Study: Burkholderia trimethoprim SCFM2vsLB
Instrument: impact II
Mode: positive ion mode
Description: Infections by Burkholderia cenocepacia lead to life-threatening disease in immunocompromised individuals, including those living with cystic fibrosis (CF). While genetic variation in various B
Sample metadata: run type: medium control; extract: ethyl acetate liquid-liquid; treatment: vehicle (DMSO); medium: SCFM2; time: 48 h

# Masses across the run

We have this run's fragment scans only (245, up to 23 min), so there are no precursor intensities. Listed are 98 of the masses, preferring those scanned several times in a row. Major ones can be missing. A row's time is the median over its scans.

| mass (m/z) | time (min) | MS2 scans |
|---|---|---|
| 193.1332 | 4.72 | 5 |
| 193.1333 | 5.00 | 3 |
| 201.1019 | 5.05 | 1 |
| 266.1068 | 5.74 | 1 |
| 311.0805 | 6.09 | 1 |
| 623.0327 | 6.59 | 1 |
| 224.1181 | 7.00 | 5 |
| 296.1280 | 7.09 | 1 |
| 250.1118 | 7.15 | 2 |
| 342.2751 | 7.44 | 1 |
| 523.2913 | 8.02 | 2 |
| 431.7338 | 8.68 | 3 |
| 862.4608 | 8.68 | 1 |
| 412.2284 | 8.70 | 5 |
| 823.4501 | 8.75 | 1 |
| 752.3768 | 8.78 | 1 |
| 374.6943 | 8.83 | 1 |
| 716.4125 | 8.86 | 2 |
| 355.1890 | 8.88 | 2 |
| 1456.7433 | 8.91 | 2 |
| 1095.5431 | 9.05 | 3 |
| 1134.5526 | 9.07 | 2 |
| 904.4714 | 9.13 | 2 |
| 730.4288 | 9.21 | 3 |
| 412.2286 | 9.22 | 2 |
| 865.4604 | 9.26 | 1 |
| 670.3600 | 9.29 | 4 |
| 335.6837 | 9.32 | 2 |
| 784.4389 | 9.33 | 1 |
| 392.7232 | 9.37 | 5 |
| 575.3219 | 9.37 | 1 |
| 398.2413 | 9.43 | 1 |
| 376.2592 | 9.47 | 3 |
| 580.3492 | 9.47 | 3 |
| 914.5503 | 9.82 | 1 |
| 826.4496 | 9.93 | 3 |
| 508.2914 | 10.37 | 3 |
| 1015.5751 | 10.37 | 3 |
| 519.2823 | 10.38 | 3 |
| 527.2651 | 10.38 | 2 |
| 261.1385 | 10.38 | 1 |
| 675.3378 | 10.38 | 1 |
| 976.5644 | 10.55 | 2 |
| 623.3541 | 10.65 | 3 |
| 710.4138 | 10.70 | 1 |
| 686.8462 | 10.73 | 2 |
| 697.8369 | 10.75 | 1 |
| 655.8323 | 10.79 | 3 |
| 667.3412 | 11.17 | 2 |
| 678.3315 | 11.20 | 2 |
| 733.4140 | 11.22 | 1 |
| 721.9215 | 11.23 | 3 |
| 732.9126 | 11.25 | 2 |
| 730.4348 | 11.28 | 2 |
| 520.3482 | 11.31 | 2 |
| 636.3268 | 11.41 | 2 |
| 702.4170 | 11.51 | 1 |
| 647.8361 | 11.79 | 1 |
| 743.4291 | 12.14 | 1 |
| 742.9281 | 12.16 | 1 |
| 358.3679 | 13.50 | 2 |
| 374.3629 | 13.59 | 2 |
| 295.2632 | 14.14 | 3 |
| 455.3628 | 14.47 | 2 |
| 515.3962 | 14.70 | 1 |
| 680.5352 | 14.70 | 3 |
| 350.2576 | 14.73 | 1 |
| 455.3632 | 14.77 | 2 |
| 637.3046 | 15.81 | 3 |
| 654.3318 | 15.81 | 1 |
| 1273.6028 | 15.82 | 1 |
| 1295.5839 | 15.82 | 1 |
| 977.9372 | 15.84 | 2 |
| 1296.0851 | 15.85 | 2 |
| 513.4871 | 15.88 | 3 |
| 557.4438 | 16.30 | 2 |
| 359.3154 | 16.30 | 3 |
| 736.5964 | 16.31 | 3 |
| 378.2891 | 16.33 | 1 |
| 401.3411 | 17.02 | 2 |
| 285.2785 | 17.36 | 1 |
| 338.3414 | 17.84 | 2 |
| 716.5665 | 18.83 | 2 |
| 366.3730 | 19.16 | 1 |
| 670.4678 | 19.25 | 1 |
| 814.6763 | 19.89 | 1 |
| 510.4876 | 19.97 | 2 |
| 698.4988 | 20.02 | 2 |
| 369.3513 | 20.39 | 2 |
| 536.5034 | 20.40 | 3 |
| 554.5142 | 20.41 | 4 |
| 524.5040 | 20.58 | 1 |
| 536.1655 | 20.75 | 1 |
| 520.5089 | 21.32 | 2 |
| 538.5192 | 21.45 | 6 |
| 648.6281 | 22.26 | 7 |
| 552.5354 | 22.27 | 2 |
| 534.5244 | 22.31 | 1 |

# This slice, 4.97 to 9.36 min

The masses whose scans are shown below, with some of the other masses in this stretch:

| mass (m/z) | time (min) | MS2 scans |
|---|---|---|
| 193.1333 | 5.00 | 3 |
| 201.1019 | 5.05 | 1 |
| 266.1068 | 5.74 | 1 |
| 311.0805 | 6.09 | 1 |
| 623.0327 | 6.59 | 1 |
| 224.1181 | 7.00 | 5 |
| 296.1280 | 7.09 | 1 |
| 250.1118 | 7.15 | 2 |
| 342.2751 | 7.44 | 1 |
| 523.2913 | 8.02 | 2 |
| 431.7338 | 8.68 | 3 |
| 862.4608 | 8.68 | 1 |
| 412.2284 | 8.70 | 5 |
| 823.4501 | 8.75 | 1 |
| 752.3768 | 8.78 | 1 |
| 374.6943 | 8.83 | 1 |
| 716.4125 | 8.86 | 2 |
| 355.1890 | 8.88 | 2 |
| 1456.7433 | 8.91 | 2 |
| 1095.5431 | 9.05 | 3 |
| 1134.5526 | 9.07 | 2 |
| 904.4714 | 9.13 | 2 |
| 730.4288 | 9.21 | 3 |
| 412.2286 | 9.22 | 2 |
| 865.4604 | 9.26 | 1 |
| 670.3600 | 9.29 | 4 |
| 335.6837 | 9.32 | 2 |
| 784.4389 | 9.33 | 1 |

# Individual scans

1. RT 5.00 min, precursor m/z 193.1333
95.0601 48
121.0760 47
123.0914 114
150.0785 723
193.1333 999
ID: Likely formula C11H16N2O ([M+H]+, ion C11H17N2O+). Estimated probability 0.74.
Peak formulas, by exact mass:
  m/z 193.1333 C11H17N2O+ precursor
  m/z 123.0914 C7H11N2+ (loss of C4H6O)
  m/z 121.0760 C7H9N2+ (loss of C4H8O)
  m/z 95.0601 C5H7N2+ (loss of C6H10O)
Chance of each structure for C11H16N2O [M+H]+:
  Le-pyrrolopyrazine B, CC(C)Cc1ncc2n(c1=O)CCC2, p=0.22
  Le-pyrrolopyrazine C, CCC(C)c1ncc2n(c1=O)CCC2, p=0.08
  other, p=0.70

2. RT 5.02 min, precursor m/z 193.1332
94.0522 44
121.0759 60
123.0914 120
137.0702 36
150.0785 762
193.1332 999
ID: Likely formula C11H16N2O ([M+H]+, ion C11H17N2O+). Estimated probability 0.74.
Peak formulas, by exact mass:
  m/z 193.1332 C11H17N2O+ precursor
  m/z 137.0702 C7H9N2O+ (loss of C4H8)
  m/z 123.0914 C7H11N2+ (loss of C4H6O)
  m/z 121.0759 C7H9N2+ (loss of C4H8O)
Chance of each structure for C11H16N2O [M+H]+:
  Le-pyrrolopyrazine B, CC(C)Cc1ncc2n(c1=O)CCC2, p=0.22
  Le-pyrrolopyrazine C, CCC(C)c1ncc2n(c1=O)CCC2, p=0.08
  other, p=0.70

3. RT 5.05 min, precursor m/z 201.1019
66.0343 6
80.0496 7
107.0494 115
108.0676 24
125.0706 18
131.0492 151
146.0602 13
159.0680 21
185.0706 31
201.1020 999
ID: Composition C12H13N2O+; not identified further. Estimated probability 0.99.
Peak formulas, by exact mass:
  m/z 201.1020 C12H13N2O+ precursor
  m/z 185.0706 C11H9N2O+ (loss of CH4)
  m/z 146.0602 C9H8NO+ (loss of C3H5N)
  m/z 131.0492 C9H7O+ (loss of C3H6N2)
  m/z 125.0706 C6H9N2O+ (loss of C6H4)
  m/z 107.0494 C7H7O+ (loss of C5H6N2)
  m/z 80.0496 C5H6N+ (loss of C7H7NO)
  m/z 66.0343 C4H4N+ (loss of C8H9NO)
Chance of each structure for C12H12N2O [M+H]+:
  Harmalol, CC1=NCCc2c1[nH]c1cc(O)ccc21, p=0.13
  other, p=0.87

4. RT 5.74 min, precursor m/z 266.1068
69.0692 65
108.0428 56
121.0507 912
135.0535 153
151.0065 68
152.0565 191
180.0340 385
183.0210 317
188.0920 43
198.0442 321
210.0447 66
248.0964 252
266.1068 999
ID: Likely formula C11H15N5OS ([M+H]+, ion C11H16N5OS+). Estimated probability 0.96.
Peak formulas, by exact mass:
  m/z 266.1068 C11H16N5OS+ precursor
  m/z 248.0964 C11H14N5S+ (loss of H2O)
  m/z 210.0447 C7H8N5OS+ (loss of C4H8)
  m/z 198.0442 C6H8N5OS+ (loss of C5H8)
  m/z 188.0920 C9H10N5+ (loss of C2H6OS)
  m/z 180.0340 C6H6N5S+ (loss of C5H10O)
  m/z 152.0565 C5H6N5O+ (loss of C6H10S)
  m/z 151.0065 C5H3N4S+ (loss of C6H13NO)
  m/z 121.0507 C5H5N4+ (loss of C6H11NOS)
  m/z 69.0692 C5H9+ (loss of C6H7N5OS)
Chance of each structure for C11H15N5OS [M+H]+:
  CC(C)=CCNc1nc(S(C)=O)nc2nc[nH]c12 (in silico), p=0.21
  other, p=0.79

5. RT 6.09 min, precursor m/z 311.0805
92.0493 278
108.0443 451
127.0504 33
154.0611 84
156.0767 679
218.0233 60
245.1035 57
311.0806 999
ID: [M+H]+, C12H14N4O4S, COc1cc(NS(=O)(=O)c2ccc(N)cc2)nc(OC)n1, Sulfadimethoxine [level 2].
Peak formulas, by exact mass:
  m/z 311.0806 C12H15N4O4S+ precursor
  m/z 245.1035 C12H13N4O2+ (loss of H2O2S)
  m/z 218.0233 C6H8N3O4S+ (loss of C6H7N)
  m/z 156.0767 C6H10N3O2+ (loss of C6H5NO2S)
  m/z 154.0611 C6H8N3O2+ (loss of C6H7NO2S)
  m/z 127.0504 C5H7N2O2+ (loss of C7H8N2O2S)
  m/z 108.0443 C6H6NO+
  m/z 92.0493 C6H6N+

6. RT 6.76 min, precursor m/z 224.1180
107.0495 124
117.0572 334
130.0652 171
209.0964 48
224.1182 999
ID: Ion formula probably C14H14N3+. Estimated probability 0.85.
Peak formulas, by exact mass:
  m/z 224.1182 C14H14N3+ precursor
  m/z 130.0652 C9H8N+ (loss of C5H6N2)

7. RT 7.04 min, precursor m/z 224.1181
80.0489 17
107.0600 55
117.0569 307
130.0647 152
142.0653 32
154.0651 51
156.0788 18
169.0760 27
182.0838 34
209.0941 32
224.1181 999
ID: Composition C14H14N3+; not identified further. Estimated probability 1.00. Class: Indoles and derivatives.
Peak formulas, by exact mass:
  m/z 224.1181 C14H14N3+ precursor
  m/z 169.0760 C11H9N2+ (loss of C3H5N)
  m/z 156.0788 C11H10N+ (loss of C3H4N2)
  m/z 154.0651 C11H8N+ (loss of C3H6N2)
  m/z 142.0653 C10H8N+ (loss of C4H6N2)
  m/z 130.0647 C9H8N+ (loss of C5H6N2)
  m/z 107.0600 C6H7N2+ (loss of C8H7N)
  m/z 80.0489 C5H6N+ (loss of C9H8N2)

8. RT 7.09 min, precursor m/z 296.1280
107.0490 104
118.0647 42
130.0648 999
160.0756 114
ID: Likely formula C18H17NO3 ([M+H]+, ion C18H18NO3+). Estimated probability 0.96.
Peak formulas, by exact mass:
  m/z 160.0756 C10H10NO+ (loss of C8H8O2)
  m/z 130.0648 C9H8N+ (loss of C9H10O3)
  m/z 118.0647 C8H8N+ (loss of C10H10O3)
  m/z 107.0490 C7H7O+ (loss of C11H11NO2)

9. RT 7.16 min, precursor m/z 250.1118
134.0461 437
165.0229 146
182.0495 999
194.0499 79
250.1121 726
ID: Likely formula C11H15N5S ([M+H]+, ion C11H16N5S+). Estimated probability 0.98. Class: Imidazopyrimidines.
Peak formulas, by exact mass:
  m/z 250.1121 C11H16N5S+ precursor
  m/z 194.0499 C7H8N5S+ (loss of C4H8)
  m/z 182.0495 C6H8N5S+ (loss of C5H8)
  m/z 165.0229 C6H5N4S+ (loss of C5H11N)
  m/z 134.0461 C5H4N5+ (loss of C6H12S)
Chance of each structure for C11H15N5S [M+H]+:
  N-(3-methylbut-2-enyl)-2-methylsulfanyl-7H-purin-6-amine, CSc1nc(NCC=C(C)C)c2[nH]cnc2n1, p=0.34
  other, p=0.66

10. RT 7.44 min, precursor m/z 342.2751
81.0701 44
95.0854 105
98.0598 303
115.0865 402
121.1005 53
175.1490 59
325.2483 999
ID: Likely formula C18H35N3O3 ([M+H]+, ion C18H36N3O3+). Estimated probability 0.77.
Peak formulas, by exact mass:
  m/z 325.2483 C18H33N2O3+ (loss of NH3)
  m/z 175.1490 C13H19+
  m/z 121.1005 C9H13+
  m/z 115.0865 C5H11N2O+
  m/z 98.0598 C5H8NO+
  m/z 95.0854 C7H11+
  m/z 81.0701 C6H9+

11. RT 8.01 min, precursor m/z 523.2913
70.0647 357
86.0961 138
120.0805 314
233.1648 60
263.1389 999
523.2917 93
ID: Composition C29H39N4O5+; not identified further. Estimated probability 0.99.
Peak formulas, by exact mass:
  m/z 523.2917 C29H39N4O5+ precursor
  m/z 263.1389 C14H19N2O3+
  m/z 233.1648 C14H21N2O+
  m/z 120.0805 C8H10N+
  m/z 86.0961 C5H12N+
  m/z 70.0647 C4H8N+

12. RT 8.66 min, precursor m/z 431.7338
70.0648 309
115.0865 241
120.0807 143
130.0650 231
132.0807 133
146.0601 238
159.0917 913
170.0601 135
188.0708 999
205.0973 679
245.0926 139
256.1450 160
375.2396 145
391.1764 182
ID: Small ions: 115.0865 C5H11N2O+, 70.0648 C4H8N+. No confident formula. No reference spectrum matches.

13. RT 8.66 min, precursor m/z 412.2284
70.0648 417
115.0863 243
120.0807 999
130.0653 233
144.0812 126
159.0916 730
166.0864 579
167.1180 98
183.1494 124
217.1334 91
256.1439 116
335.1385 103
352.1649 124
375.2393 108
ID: Small ions: 115.0863 C5H11N2O+, 70.0648 C4H8N+. No confident formula. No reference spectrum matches.

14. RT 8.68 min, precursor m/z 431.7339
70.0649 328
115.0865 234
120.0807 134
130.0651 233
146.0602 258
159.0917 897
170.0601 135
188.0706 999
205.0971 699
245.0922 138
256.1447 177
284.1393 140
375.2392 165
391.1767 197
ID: Small ions: 115.0865 C5H11N2O+, 70.0649 C4H8N+. No confident formula. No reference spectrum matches.

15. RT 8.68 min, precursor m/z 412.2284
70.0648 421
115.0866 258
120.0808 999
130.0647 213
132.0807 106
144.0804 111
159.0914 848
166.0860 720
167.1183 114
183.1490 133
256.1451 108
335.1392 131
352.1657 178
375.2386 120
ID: Small ions: 115.0866 C5H11N2O+, 70.0648 C4H8N+. No confident formula. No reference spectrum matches.

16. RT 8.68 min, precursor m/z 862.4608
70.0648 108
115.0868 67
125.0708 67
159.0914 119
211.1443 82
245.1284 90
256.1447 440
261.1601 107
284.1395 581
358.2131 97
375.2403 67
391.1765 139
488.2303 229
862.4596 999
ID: Small ions: 115.0868 C5H11N2O+, 70.0648 C4H8N+. No confident formula. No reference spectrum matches.

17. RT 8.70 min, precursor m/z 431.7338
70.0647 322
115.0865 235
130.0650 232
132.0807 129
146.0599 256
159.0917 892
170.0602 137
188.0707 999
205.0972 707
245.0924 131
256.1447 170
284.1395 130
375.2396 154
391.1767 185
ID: Small ions: 115.0865 C5H11N2O+, 70.0647 C4H8N+. No confident formula. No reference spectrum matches.

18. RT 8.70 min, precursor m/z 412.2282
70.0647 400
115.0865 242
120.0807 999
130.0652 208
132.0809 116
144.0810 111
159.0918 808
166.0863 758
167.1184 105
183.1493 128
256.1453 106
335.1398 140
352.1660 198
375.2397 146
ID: Small ions: 115.0865 C5H11N2O+, 70.0647 C4H8N+. No confident formula. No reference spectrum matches.

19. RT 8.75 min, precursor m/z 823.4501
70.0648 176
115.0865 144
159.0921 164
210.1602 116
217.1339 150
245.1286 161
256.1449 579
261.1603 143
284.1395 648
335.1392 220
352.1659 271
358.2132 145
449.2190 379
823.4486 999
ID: Small ions: 115.0865 C5H11N2O+, 70.0648 C4H8N+. No confident formula. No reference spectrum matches.

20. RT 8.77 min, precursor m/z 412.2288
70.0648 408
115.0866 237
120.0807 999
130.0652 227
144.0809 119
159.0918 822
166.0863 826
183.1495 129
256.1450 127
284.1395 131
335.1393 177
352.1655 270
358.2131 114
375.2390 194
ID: Small ions: 115.0866 C5H11N2O+, 70.0648 C4H8N+. No confident formula. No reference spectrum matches.

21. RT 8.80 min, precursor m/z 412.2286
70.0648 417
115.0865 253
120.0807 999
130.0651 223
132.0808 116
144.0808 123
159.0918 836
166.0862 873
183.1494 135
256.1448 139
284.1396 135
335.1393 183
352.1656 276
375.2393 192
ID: Small ions: 115.0865 C5H11N2O+, 70.0648 C4H8N+. No confident formula. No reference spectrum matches.

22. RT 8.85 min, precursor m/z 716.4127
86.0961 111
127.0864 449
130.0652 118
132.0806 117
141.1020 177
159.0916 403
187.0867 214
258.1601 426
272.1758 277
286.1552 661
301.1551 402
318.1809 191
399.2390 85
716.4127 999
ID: Likely formula C39H53N7O6 ([M+H]+, ion C39H54N7O6+). Estimated probability 0.99.
Peak formulas, by exact mass:
  m/z 716.4127 C39H54N7O6+ precursor
  m/z 318.1809 C17H24N3O3+
  m/z 286.1552 C16H20N3O2+
  m/z 272.1758 C16H22N3O+
  m/z 258.1601 C15H20N3O+
  m/z 187.0867 C11H11N2O+
  m/z 159.0916 C10H11N2+
  m/z 141.1020 C7H13N2O+
  m/z 132.0806 C9H10N+
  m/z 130.0652 C9H8N+
  m/z 127.0864 C6H11N2O+
  m/z 86.0961 C5H12N+

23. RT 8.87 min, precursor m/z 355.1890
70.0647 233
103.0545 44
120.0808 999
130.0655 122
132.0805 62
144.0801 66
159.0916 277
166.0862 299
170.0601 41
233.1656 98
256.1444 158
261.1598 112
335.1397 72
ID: Small ions: 130.0655 C9H8N+, 70.0647 C4H8N+. No confident formula. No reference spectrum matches.

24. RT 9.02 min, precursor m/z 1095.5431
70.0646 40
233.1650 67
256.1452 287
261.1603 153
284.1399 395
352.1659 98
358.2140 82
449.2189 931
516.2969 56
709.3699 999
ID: Likely formula C63H70N10O8 ([M+H]+, ion C63H71N10O8+). Estimated probability 0.75.
Peak formulas, by exact mass:
  m/z 261.1603 C15H21N2O2+
  m/z 233.1650 C14H21N2O+
  m/z 70.0646 C4H8N+

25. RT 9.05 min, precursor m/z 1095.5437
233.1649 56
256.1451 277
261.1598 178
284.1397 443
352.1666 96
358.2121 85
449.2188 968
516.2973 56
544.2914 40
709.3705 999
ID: Likely formula C63H70N10O8 ([M+H]+, ion C63H71N10O8+). Estimated probability 0.75.
Peak formulas, by exact mass:
  m/z 233.1649 C14H21N2O+

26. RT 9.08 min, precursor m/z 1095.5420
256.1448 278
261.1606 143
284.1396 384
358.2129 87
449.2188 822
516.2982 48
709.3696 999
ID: Likely formula C63H70N10O8 ([M+H]+, ion C63H71N10O8+). Estimated probability 0.75.

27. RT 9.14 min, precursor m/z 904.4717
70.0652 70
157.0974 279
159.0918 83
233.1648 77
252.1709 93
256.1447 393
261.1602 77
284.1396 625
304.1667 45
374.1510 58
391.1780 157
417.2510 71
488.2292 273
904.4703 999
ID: Likely formula C49H61N9O8 ([M+H]+, ion C49H62N9O8+). Estimated probability 0.94. Class: Polypeptides.
Peak formulas, by exact mass:
  m/z 904.4703 C49H62N9O8+ precursor
  m/z 261.1602 C15H21N2O2+
  m/z 252.1709 C13H22N3O2+
  m/z 233.1648 C14H21N2O+
  m/z 159.0918 C10H11N2+
  m/z 157.0974 C7H13N2O2+
  m/z 70.0652 C4H8N+

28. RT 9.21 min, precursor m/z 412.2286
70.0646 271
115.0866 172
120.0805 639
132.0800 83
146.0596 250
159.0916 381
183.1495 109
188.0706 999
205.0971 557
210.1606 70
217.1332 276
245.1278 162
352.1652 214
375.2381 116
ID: Small ions: 115.0866 C5H11N2O+, 70.0646 C4H8N+. No confident formula. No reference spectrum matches.

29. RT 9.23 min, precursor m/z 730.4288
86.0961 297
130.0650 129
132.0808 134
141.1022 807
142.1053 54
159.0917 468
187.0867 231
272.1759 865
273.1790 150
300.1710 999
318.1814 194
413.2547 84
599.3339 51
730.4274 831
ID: Likely formula C40H55N7O6 ([M+H]+, ion C40H56N7O6+). Estimated probability 0.99.
Peak formulas, by exact mass:
  m/z 730.4274 C40H56N7O6+ precursor
  m/z 272.1759 C16H22N3O+
  m/z 187.0867 C11H11N2O+
  m/z 159.0917 C10H11N2+
  m/z 141.1022 C7H13N2O+
  m/z 132.0808 C9H10N+
  m/z 130.0650 C9H8N+
  m/z 86.0961 C5H12N+

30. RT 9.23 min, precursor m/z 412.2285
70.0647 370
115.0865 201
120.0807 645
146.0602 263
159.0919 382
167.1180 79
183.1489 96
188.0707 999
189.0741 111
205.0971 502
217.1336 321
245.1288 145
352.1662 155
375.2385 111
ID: Small ions: 115.0865 C5H11N2O+, 70.0647 C4H8N+. No confident formula. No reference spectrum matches.

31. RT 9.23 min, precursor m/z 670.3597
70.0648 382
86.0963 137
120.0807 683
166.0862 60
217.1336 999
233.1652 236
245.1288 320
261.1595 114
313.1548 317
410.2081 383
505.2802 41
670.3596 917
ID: Tentatively CC(C)CC(N)C(=O)NC(Cc1ccccc1)C(=O)N1CCCC1C(=O)NC(Cc1ccccc1)C(=O)NC(Cc1ccccc1)C(=O)O or a related isomer (C38H47N5O6, [M+H]+). Estimated probability 0.53. Class: Polypeptides.
Peak formulas, by exact mass:
  m/z 670.3596 C38H48N5O6+ precursor
  m/z 261.1595 C15H21N2O2+
  m/z 245.1288 C14H17N2O2+
  m/z 233.1652 C14H21N2O+
  m/z 217.1336 C13H17N2O+
  m/z 166.0862 C9H12NO2+
  m/z 120.0807 C8H10N+
  m/z 86.0963 C5H12N+
  m/z 70.0648 C4H8N+
Chance of each structure for C38H47N5O6 [M+H]+:
  CC(C)CC(N)C(=O)NC(Cc1ccccc1)C(=O)N1CCCC1C(=O)NC(Cc1ccccc1)C(=O)NC(Cc1ccccc1)C(=O)O, p=0.37
  CCC(C)C(NC(=O)C(N)Cc1ccccc1)C(=O)N1CCCC1C(=O)NC(Cc1ccccc1)C(=O)NC(Cc1ccccc1)C(=O)O (in silico), p=0.05
  CC(C)CC(NC(=O)C(N)Cc1ccccc1)C(=O)N1CCCC1C(=O)NC(Cc1ccccc1)C(=O)NC(Cc1ccccc1)C(=O)O (in silico), p=0.03
  other, p=0.55

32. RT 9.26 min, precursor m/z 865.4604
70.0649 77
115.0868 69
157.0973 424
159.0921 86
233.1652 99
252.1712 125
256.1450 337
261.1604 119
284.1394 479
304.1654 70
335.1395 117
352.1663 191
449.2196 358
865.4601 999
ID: Composition C47H61N8O8+; not identified further. Estimated probability 0.98.
Peak formulas, by exact mass:
  m/z 865.4601 C47H61N8O8+ precursor
  m/z 304.1654 C16H22N3O3+
  m/z 284.1394 C16H18N3O2+
  m/z 261.1604 C15H21N2O2+
  m/z 256.1450 C15H18N3O+
  m/z 252.1712 C13H22N3O2+
  m/z 233.1652 C14H21N2O+
  m/z 159.0921 C10H11N2+
  m/z 157.0973 C7H13N2O2+
  m/z 115.0868 C5H11N2O+
  m/z 70.0649 C4H8N+

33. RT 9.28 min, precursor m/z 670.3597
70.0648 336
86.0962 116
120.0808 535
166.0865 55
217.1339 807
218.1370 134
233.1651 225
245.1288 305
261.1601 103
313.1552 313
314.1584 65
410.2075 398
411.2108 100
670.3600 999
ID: Tentatively CC(C)CC(N)C(=O)NC(Cc1ccccc1)C(=O)N1CCCC1C(=O)NC(Cc1ccccc1)C(=O)NC(Cc1ccccc1)C(=O)O or a related isomer (C38H47N5O6, [M+H]+). Estimated probability 0.53. Class: Polypeptides.
Peak formulas, by exact mass:
  m/z 670.3600 C38H48N5O6+ precursor
  m/z 261.1601 C15H21N2O2+
  m/z 245.1288 C14H17N2O2+
  m/z 233.1651 C14H21N2O+
  m/z 217.1339 C13H17N2O+
  m/z 166.0865 C9H12NO2+
  m/z 120.0808 C8H10N+
  m/z 86.0962 C5H12N+
  m/z 70.0648 C4H8N+
Chance of each structure for C38H47N5O6 [M+H]+:
  CC(C)CC(N)C(=O)NC(Cc1ccccc1)C(=O)N1CCCC1C(=O)NC(Cc1ccccc1)C(=O)NC(Cc1ccccc1)C(=O)O, p=0.37
  CCC(C)C(NC(=O)C(N)Cc1ccccc1)C(=O)N1CCCC1C(=O)NC(Cc1ccccc1)C(=O)NC(Cc1ccccc1)C(=O)O (in silico), p=0.05
  CC(C)CC(NC(=O)C(N)Cc1ccccc1)C(=O)N1CCCC1C(=O)NC(Cc1ccccc1)C(=O)NC(Cc1ccccc1)C(=O)O (in silico), p=0.03
  other, p=0.55

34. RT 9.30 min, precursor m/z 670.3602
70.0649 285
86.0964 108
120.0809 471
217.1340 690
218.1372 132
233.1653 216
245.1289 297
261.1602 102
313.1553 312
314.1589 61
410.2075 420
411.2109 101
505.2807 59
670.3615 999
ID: Tentatively CC(C)CC(N)C(=O)NC(Cc1ccccc1)C(=O)N1CCCC1C(=O)NC(Cc1ccccc1)C(=O)NC(Cc1ccccc1)C(=O)O or a related isomer (C38H47N5O6, [M+H]+). Estimated probability 0.52. Class: Polypeptides.
Peak formulas, by exact mass:
  m/z 670.3615 C38H48N5O6+ precursor
  m/z 261.1602 C15H21N2O2+
  m/z 245.1289 C14H17N2O2+
  m/z 233.1653 C14H21N2O+
  m/z 217.1340 C13H17N2O+
  m/z 120.0809 C8H10N+
  m/z 86.0964 C5H12N+
  m/z 70.0649 C4H8N+
Chance of each structure for C38H47N5O6 [M+H]+:
  CC(C)CC(N)C(=O)NC(Cc1ccccc1)C(=O)N1CCCC1C(=O)NC(Cc1ccccc1)C(=O)NC(Cc1ccccc1)C(=O)O, p=0.37
  CCC(C)C(NC(=O)C(N)Cc1ccccc1)C(=O)N1CCCC1C(=O)NC(Cc1ccccc1)C(=O)NC(Cc1ccccc1)C(=O)O (in silico), p=0.05
  CC(C)CC(NC(=O)C(N)Cc1ccccc1)C(=O)N1CCCC1C(=O)NC(Cc1ccccc1)C(=O)NC(Cc1ccccc1)C(=O)O (in silico), p=0.03
  other, p=0.55

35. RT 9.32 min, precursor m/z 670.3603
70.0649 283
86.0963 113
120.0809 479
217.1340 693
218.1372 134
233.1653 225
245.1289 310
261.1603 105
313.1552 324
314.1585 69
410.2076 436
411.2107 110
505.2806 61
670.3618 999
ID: Tentatively CC(C)CC(N)C(=O)NC(Cc1ccccc1)C(=O)N1CCCC1C(=O)NC(Cc1ccccc1)C(=O)NC(Cc1ccccc1)C(=O)O or a related isomer (C38H47N5O6, [M+H]+). Estimated probability 0.52.
Peak formulas, by exact mass:
  m/z 670.3618 C38H48N5O6+ precursor
  m/z 261.1603 C15H21N2O2+
  m/z 245.1289 C14H17N2O2+
  m/z 233.1653 C14H21N2O+
  m/z 217.1340 C13H17N2O+
  m/z 120.0809 C8H10N+
  m/z 86.0963 C5H12N+
  m/z 70.0649 C4H8N+
Chance of each structure for C38H47N5O6 [M+H]+:
  CC(C)CC(N)C(=O)NC(Cc1ccccc1)C(=O)N1CCCC1C(=O)NC(Cc1ccccc1)C(=O)NC(Cc1ccccc1)C(=O)O, p=0.37
  CCC(C)C(NC(=O)C(N)Cc1ccccc1)C(=O)N1CCCC1C(=O)NC(Cc1ccccc1)C(=O)NC(Cc1ccccc1)C(=O)O (in silico), p=0.05
  CC(C)CC(NC(=O)C(N)Cc1ccccc1)C(=O)N1CCCC1C(=O)NC(Cc1ccccc1)C(=O)NC(Cc1ccccc1)C(=O)O (in silico), p=0.03
  other, p=0.55

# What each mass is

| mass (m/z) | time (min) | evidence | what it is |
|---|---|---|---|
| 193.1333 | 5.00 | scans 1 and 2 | probably C11H16N2O [M+H]+ |
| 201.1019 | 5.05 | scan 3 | C12H13N2O+ |
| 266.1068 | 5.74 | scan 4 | probably C11H15N5OS [M+H]+ |
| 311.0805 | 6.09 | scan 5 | putatively Sulfadimethoxine, C12H14N4O4S [M+H]+, often an added standard |
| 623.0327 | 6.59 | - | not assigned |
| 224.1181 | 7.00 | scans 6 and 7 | tentatively C14H14N3+ |
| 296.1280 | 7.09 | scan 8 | probably C18H17NO3 [M+H]+ |
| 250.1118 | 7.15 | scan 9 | probably C11H15N5S [M+H]+ |
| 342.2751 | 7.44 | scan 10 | probably C18H35N3O3 [M+H]+ |
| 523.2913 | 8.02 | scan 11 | C29H39N4O5+ |
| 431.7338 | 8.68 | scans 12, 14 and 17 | not assigned |
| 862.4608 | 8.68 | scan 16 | not assigned |
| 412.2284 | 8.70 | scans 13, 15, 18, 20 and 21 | not assigned |
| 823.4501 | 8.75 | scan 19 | not assigned |
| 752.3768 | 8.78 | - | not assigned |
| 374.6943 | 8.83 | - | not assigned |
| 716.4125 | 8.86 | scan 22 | probably C39H53N7O6 [M+H]+ |
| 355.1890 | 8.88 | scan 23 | not assigned |
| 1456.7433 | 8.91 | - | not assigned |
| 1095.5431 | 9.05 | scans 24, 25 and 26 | probably C63H70N10O8 [M+H]+ |
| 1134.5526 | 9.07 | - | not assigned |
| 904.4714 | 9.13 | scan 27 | probably C49H61N9O8 [M+H]+ |
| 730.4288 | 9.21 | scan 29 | probably C40H55N7O6 [M+H]+ |
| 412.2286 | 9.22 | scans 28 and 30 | not assigned |
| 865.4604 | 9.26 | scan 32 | C47H61N8O8+ |
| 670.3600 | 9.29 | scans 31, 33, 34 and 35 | tentatively CC(C)CC(N)C(=O)NC(Cc1ccccc1)C(=O)N1CCCC1C(=O)NC(Cc1ccccc1)C(=O)NC(Cc1ccccc1)C(=O)O or an isomer, C38H47N5O6 [M+H]+ |
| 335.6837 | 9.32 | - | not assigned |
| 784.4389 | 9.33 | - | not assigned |